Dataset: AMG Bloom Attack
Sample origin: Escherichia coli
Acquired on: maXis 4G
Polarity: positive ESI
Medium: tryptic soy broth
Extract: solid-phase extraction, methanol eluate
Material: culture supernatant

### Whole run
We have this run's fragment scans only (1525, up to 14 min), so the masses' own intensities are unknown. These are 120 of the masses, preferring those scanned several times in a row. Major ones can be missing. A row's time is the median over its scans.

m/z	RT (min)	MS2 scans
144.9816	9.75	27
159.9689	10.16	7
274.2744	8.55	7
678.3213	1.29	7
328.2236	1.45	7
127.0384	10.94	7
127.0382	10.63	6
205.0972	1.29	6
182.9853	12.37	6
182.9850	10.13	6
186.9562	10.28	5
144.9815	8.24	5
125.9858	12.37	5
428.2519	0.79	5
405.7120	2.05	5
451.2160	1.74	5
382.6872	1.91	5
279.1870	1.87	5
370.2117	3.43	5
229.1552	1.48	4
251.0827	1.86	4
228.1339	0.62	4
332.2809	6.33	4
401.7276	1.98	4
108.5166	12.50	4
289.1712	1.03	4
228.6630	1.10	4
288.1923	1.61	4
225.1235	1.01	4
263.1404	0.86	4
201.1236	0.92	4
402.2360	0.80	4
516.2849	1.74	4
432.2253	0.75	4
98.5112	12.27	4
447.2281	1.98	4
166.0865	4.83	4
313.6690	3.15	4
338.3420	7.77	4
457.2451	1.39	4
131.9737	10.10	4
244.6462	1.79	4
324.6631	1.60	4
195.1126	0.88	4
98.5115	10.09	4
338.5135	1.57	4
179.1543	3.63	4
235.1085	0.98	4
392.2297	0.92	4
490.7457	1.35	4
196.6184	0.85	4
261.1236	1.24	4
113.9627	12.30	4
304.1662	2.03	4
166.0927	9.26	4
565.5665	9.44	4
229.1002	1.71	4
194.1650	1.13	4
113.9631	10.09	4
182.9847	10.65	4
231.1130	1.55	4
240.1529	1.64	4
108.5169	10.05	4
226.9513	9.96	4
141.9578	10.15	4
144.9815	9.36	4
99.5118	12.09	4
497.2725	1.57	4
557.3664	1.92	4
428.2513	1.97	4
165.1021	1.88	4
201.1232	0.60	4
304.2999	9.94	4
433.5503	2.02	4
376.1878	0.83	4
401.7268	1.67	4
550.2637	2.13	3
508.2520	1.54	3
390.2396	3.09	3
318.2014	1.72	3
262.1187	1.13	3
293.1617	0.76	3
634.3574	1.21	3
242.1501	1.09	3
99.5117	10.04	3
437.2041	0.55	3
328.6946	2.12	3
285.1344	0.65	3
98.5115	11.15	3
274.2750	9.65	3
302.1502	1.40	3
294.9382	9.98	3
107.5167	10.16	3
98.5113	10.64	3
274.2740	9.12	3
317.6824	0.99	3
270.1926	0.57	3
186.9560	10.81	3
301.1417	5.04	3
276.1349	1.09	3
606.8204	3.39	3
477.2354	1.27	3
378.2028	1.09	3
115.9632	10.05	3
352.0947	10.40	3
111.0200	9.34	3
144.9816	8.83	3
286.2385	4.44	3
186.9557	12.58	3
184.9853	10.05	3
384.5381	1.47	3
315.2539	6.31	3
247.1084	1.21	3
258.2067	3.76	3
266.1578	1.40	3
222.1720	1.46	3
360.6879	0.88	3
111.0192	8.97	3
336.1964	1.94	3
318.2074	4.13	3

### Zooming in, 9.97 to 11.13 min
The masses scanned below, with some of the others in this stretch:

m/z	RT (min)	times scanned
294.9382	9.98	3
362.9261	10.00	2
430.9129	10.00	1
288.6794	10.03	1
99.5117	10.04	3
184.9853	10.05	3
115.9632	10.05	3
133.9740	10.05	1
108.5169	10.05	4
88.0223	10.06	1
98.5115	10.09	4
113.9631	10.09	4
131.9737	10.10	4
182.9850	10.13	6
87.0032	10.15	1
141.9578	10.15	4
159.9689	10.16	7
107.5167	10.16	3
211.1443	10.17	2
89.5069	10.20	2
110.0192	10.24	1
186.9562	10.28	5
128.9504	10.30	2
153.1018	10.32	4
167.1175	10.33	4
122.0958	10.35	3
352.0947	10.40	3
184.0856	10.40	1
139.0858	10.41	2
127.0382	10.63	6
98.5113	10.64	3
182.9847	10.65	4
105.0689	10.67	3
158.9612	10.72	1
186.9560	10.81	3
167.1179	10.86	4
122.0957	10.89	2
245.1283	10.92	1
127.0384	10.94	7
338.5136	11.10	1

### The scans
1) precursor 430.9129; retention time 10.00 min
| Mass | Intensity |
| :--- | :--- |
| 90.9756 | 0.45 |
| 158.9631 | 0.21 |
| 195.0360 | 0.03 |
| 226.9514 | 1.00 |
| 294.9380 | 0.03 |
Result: Likely salt cluster ion.

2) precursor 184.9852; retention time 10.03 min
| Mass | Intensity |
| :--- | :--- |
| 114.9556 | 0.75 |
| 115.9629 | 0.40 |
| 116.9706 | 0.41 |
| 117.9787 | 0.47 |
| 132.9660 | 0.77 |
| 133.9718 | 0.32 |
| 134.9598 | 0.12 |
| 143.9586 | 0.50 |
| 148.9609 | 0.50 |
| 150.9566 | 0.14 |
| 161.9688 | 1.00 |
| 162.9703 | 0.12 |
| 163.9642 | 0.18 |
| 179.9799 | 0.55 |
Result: Likely inorganic or metal-containing ion.

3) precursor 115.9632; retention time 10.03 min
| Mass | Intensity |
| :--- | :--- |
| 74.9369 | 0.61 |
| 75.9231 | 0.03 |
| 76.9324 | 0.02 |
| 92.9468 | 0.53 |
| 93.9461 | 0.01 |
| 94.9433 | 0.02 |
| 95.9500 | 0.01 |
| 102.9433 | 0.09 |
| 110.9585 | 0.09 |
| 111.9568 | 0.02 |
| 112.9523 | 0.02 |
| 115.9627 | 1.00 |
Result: Likely inorganic or metal-containing ion.

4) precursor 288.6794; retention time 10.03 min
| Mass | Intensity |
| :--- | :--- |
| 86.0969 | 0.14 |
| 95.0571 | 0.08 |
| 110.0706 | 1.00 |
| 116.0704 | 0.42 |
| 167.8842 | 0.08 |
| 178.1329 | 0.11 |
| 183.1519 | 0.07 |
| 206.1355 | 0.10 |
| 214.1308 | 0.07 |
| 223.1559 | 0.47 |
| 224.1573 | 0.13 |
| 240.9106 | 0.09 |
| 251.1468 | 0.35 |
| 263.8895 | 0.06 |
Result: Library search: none. Formula: undetermined. Low-mass fragments fit 86.0969 C5H12N+.

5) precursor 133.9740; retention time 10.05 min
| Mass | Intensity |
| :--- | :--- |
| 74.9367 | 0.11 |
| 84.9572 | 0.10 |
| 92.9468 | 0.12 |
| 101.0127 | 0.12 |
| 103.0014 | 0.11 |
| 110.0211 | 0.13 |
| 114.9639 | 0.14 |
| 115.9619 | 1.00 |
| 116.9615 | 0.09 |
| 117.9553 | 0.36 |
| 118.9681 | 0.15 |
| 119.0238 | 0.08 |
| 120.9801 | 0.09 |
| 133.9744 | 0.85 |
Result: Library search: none. Formula: undetermined. Neutral losses: H2O to 115.9619.

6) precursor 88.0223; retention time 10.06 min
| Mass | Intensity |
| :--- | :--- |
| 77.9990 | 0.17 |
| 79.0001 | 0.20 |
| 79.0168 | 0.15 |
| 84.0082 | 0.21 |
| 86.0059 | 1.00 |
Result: Tentative composition C3H6NS+. This scan alone may not settle the call.

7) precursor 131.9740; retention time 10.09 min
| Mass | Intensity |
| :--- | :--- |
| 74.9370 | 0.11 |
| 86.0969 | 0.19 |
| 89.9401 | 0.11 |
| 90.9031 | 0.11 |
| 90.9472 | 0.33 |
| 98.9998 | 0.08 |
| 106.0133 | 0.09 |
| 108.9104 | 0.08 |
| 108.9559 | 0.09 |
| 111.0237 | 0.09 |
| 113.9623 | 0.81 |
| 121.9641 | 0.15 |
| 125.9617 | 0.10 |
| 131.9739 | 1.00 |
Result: Likely inorganic or metal-containing ion.

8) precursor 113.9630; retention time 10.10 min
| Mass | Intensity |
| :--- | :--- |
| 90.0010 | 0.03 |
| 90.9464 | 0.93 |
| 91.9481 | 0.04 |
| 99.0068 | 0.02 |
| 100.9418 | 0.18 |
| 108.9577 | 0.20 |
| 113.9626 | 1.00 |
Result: Likely inorganic or metal-containing ion.

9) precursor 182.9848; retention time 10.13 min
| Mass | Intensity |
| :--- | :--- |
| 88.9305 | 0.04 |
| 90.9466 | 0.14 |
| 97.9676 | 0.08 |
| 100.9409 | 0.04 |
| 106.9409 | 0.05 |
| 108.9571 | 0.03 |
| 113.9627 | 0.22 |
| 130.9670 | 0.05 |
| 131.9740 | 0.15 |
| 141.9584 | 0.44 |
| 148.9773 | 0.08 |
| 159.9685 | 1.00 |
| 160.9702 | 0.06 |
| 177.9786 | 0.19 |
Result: Likely inorganic or metal-containing ion.

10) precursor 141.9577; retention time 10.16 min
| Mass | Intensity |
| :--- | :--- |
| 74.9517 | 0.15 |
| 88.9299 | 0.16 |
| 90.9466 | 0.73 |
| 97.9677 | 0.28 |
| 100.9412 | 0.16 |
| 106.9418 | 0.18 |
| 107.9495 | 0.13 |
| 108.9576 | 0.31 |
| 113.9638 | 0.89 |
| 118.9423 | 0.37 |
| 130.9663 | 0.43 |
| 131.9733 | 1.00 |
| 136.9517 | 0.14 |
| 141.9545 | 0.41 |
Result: Likely inorganic or metal-containing ion.

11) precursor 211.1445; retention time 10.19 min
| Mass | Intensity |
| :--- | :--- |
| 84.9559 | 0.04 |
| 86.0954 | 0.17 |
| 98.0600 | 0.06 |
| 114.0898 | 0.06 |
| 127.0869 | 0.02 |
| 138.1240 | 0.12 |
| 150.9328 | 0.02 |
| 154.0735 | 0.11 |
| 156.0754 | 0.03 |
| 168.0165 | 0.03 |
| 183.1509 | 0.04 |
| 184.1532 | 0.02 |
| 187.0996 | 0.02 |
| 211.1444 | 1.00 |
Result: [M+H]+ of C11H18N2O2; a weak lead is Cyclo(proline-leucine), CC(C)CC1NC(=O)C2CCCN2C1=O or something close to it.

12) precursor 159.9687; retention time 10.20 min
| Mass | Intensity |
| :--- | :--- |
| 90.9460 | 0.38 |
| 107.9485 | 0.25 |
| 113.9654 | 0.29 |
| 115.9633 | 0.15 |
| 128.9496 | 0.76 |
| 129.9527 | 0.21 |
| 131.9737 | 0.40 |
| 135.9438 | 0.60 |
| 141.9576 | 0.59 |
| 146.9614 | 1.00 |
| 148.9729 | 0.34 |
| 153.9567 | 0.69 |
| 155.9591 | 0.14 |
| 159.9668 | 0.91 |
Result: Likely inorganic or metal-containing ion.

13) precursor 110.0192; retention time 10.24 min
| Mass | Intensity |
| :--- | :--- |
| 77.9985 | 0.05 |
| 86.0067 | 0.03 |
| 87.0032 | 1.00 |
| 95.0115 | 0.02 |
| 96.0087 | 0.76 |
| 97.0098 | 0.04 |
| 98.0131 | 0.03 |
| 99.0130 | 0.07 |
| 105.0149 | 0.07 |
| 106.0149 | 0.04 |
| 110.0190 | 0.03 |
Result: Likely inorganic or metal-containing ion.

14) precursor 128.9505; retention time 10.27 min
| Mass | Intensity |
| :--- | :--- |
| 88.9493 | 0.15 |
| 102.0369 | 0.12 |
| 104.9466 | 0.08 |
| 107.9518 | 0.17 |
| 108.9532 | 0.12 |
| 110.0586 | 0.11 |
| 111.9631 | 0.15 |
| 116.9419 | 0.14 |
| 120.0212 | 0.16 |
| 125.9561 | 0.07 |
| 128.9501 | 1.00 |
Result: Tentative composition C2H3Cl2O2+.

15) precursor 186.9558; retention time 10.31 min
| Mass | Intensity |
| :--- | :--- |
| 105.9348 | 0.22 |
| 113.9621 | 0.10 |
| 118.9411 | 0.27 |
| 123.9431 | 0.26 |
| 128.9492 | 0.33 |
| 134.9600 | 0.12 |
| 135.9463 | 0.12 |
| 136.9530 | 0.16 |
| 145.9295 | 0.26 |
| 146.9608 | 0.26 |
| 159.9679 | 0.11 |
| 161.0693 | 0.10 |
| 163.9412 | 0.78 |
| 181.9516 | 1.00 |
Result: Likely inorganic or metal-containing ion.

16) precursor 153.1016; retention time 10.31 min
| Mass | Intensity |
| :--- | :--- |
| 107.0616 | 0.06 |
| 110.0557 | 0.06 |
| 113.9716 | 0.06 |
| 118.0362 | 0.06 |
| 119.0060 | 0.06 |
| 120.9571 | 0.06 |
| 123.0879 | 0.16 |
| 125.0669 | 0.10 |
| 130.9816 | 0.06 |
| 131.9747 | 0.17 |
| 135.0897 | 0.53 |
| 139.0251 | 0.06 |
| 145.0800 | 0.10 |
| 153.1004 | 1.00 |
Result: Tentative composition C8H13N2O+.

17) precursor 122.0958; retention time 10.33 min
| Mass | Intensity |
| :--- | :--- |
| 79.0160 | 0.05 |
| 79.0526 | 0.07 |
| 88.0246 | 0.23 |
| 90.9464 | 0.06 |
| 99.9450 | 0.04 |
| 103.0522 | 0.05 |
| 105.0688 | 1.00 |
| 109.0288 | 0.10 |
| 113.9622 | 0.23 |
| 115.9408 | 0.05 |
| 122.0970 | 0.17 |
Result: Tentative composition C8H12N+. This scan alone may not settle the call.
Assigned peaks: m/z 79.0526 C6H7+; m/z 105.0688 C8H9+; m/z 122.0970 C8H12N+ (precursor)

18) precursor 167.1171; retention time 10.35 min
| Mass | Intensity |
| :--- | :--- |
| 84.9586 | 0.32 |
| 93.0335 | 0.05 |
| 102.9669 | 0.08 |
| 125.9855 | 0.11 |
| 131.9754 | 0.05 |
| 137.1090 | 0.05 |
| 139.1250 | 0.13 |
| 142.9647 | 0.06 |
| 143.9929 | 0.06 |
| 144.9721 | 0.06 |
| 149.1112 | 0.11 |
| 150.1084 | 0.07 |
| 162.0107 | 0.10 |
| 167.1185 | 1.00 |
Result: Tentative composition C9H15N2O+. This scan alone may not settle the call.

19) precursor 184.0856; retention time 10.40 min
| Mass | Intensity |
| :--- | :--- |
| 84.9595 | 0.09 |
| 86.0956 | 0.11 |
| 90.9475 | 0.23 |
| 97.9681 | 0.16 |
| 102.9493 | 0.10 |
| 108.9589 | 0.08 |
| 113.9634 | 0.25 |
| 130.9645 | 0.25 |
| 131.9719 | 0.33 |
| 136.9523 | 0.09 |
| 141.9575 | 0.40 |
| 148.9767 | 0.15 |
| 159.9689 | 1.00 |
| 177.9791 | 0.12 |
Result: Likely inorganic or metal-containing ion.

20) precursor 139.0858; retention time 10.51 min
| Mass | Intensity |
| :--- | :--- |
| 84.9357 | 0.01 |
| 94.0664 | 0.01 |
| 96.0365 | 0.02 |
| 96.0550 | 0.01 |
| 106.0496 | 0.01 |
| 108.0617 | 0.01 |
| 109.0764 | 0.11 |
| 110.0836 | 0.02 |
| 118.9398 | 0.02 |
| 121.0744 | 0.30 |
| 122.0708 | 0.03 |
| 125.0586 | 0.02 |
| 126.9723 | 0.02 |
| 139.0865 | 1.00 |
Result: C7H11N2O+; most likely C7H10N2O as [M+H]+. No structure assigned. This scan alone may not settle the call.
Assigned peaks: m/z 109.0764 C6H9N2+; m/z 121.0744 C7H9N2+; m/z 139.0865 C7H11N2O+ (precursor)
Chance of each structure for C7H10N2O [M+H]+: 2-(3-methylpyrazin-2-yl)ethanol, Cc1nccnc1CCO 24%; 2-(6-methylpyrazin-2-yl)ethanol, Cc1cncc(CCO)n1 17%; 2-(5-methylpyrazin-2-yl)ethanol, Cc1cnc(CCO)cn1 4%; 3-(2-methyl-1H-imidazol-5-yl)prop-2-en-1-ol, Cc1ncc(C=CCO)[nH]1 3%; not listed 52%

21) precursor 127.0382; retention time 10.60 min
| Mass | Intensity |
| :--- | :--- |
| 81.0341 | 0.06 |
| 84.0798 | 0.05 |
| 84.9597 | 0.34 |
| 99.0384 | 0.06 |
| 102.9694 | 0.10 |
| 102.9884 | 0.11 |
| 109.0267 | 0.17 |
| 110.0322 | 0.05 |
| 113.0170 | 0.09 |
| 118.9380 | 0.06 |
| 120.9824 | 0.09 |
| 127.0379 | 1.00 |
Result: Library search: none. Formula: undetermined. Neutral losses: H2O to 109.0267.

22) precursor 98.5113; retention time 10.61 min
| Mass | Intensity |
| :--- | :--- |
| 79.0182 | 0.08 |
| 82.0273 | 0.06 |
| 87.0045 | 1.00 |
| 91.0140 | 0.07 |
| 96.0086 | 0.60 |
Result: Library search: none. Formula: undetermined.

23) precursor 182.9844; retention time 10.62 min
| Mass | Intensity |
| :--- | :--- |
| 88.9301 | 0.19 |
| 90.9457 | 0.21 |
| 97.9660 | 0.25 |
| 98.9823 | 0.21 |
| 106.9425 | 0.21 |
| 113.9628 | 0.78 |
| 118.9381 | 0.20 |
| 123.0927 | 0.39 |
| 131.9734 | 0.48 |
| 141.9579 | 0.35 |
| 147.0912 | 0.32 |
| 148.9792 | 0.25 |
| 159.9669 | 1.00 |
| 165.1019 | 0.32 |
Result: Likely inorganic or metal-containing ion. This scan alone may not settle the call.

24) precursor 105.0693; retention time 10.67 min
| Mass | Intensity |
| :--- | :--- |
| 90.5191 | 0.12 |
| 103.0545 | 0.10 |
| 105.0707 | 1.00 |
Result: Composition C8H9+; not identified further. This scan alone may not settle the call.

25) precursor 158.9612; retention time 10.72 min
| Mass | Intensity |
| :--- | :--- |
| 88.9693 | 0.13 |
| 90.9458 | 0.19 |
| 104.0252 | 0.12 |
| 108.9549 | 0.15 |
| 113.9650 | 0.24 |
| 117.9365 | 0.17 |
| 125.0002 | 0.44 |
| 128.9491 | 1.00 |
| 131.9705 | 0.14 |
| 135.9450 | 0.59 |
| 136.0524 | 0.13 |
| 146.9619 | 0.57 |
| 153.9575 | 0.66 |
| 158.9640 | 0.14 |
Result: Likely inorganic or metal-containing ion.

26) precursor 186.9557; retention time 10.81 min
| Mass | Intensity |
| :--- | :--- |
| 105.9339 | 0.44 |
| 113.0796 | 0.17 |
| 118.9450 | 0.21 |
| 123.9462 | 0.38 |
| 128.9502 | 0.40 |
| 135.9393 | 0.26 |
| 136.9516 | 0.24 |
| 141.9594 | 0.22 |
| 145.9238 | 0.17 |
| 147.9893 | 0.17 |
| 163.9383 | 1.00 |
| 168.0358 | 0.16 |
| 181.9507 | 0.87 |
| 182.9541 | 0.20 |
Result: Tentative composition C4H5Cl2O4+. This scan alone may not settle the call. Much of the strong signal is not assigned to this ion.

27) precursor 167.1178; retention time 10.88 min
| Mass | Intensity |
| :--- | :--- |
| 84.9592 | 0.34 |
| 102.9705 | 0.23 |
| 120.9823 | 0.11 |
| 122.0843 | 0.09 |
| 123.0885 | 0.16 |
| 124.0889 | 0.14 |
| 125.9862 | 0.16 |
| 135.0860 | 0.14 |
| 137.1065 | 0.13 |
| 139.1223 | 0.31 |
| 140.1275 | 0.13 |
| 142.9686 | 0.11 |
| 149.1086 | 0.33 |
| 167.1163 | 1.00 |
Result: Tentative composition C9H15N2O+.

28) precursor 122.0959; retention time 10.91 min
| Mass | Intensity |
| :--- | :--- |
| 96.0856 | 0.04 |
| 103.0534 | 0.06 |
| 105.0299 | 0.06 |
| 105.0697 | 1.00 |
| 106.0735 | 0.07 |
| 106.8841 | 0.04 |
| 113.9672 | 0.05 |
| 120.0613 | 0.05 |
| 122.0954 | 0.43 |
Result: Composition C8H12N+; not identified further. This scan alone may not settle the call.
Assigned peaks: m/z 105.0697 C8H9+; m/z 122.0954 C8H12N+ (precursor)

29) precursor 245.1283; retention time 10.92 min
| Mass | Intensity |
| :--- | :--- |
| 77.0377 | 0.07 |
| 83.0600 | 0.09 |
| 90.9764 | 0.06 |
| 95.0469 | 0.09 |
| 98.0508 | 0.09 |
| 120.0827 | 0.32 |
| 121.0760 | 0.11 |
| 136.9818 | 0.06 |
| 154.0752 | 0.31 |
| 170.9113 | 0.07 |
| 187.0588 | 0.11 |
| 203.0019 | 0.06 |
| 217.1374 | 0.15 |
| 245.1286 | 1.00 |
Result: Tentative composition C14H17N2O2+.

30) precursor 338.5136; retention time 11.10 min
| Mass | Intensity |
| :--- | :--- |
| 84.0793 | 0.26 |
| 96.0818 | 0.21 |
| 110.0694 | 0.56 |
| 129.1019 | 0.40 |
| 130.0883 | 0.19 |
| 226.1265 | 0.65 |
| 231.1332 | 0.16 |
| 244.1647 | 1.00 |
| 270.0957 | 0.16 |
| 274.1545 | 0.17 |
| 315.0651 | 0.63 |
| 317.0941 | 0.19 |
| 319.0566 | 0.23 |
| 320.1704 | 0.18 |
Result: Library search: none. Formula: undetermined. Low-mass fragments fit 96.0818 C6H10N+, 84.0793 C5H10N+. Commonly read as 84.0793 (lysine or pipecolate immonium), though other structures fit.

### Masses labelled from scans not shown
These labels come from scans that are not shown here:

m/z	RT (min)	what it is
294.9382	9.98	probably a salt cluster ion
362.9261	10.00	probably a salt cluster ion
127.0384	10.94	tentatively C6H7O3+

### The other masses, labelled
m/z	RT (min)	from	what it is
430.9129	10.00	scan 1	probably a salt cluster ion
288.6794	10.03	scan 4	unknown
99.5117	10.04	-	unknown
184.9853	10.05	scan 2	probably an inorganic or metal-containing ion
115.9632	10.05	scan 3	probably an inorganic or metal-containing ion
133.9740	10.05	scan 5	unknown
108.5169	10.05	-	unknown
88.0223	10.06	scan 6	tentatively C3H6NS+
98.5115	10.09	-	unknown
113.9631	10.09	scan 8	probably an inorganic or metal-containing ion
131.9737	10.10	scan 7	probably an inorganic or metal-containing ion
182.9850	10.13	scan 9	probably an inorganic or metal-containing ion
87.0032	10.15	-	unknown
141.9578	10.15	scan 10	probably an inorganic or metal-containing ion
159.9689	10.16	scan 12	probably an inorganic or metal-containing ion
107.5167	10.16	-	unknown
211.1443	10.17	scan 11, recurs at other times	tentatively Cyclo(proline-leucine) or an isomer, C11H18N2O2 [M+H]+ (perhaps background, or a peak's tail)
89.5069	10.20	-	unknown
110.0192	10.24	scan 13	probably an inorganic or metal-containing ion
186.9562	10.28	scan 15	probably an inorganic or metal-containing ion
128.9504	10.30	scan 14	tentatively C2H3Cl2O2+
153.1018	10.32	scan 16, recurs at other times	tentatively C8H13N2O+ (perhaps background, or a peak's tail)
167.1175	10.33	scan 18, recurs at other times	tentatively C9H15N2O+ (perhaps background, or a peak's tail)
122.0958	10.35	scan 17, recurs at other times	tentatively C8H12N+ (perhaps background, or a peak's tail)
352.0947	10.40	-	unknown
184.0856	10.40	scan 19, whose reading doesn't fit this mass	unknown
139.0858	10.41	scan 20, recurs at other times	probably C7H10N2O [M+H]+ (perhaps background, or a peak's tail)
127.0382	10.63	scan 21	unknown
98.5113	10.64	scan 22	unknown
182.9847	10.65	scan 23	probably an inorganic or metal-containing ion
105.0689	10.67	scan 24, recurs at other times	probably C8H9+ (perhaps background, or a peak's tail)
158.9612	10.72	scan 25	probably an inorganic or metal-containing ion
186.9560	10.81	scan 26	tentatively C4H5Cl2O4+ (the spectrum may be mixed)
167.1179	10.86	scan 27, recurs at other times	tentatively C9H15N2O+ (perhaps background, or a peak's tail)
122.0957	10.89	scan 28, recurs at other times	probably C8H12N+ (perhaps background, or a peak's tail)
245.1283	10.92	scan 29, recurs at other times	tentatively C14H17N2O2+ (perhaps background, or a peak's tail)
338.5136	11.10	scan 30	unknown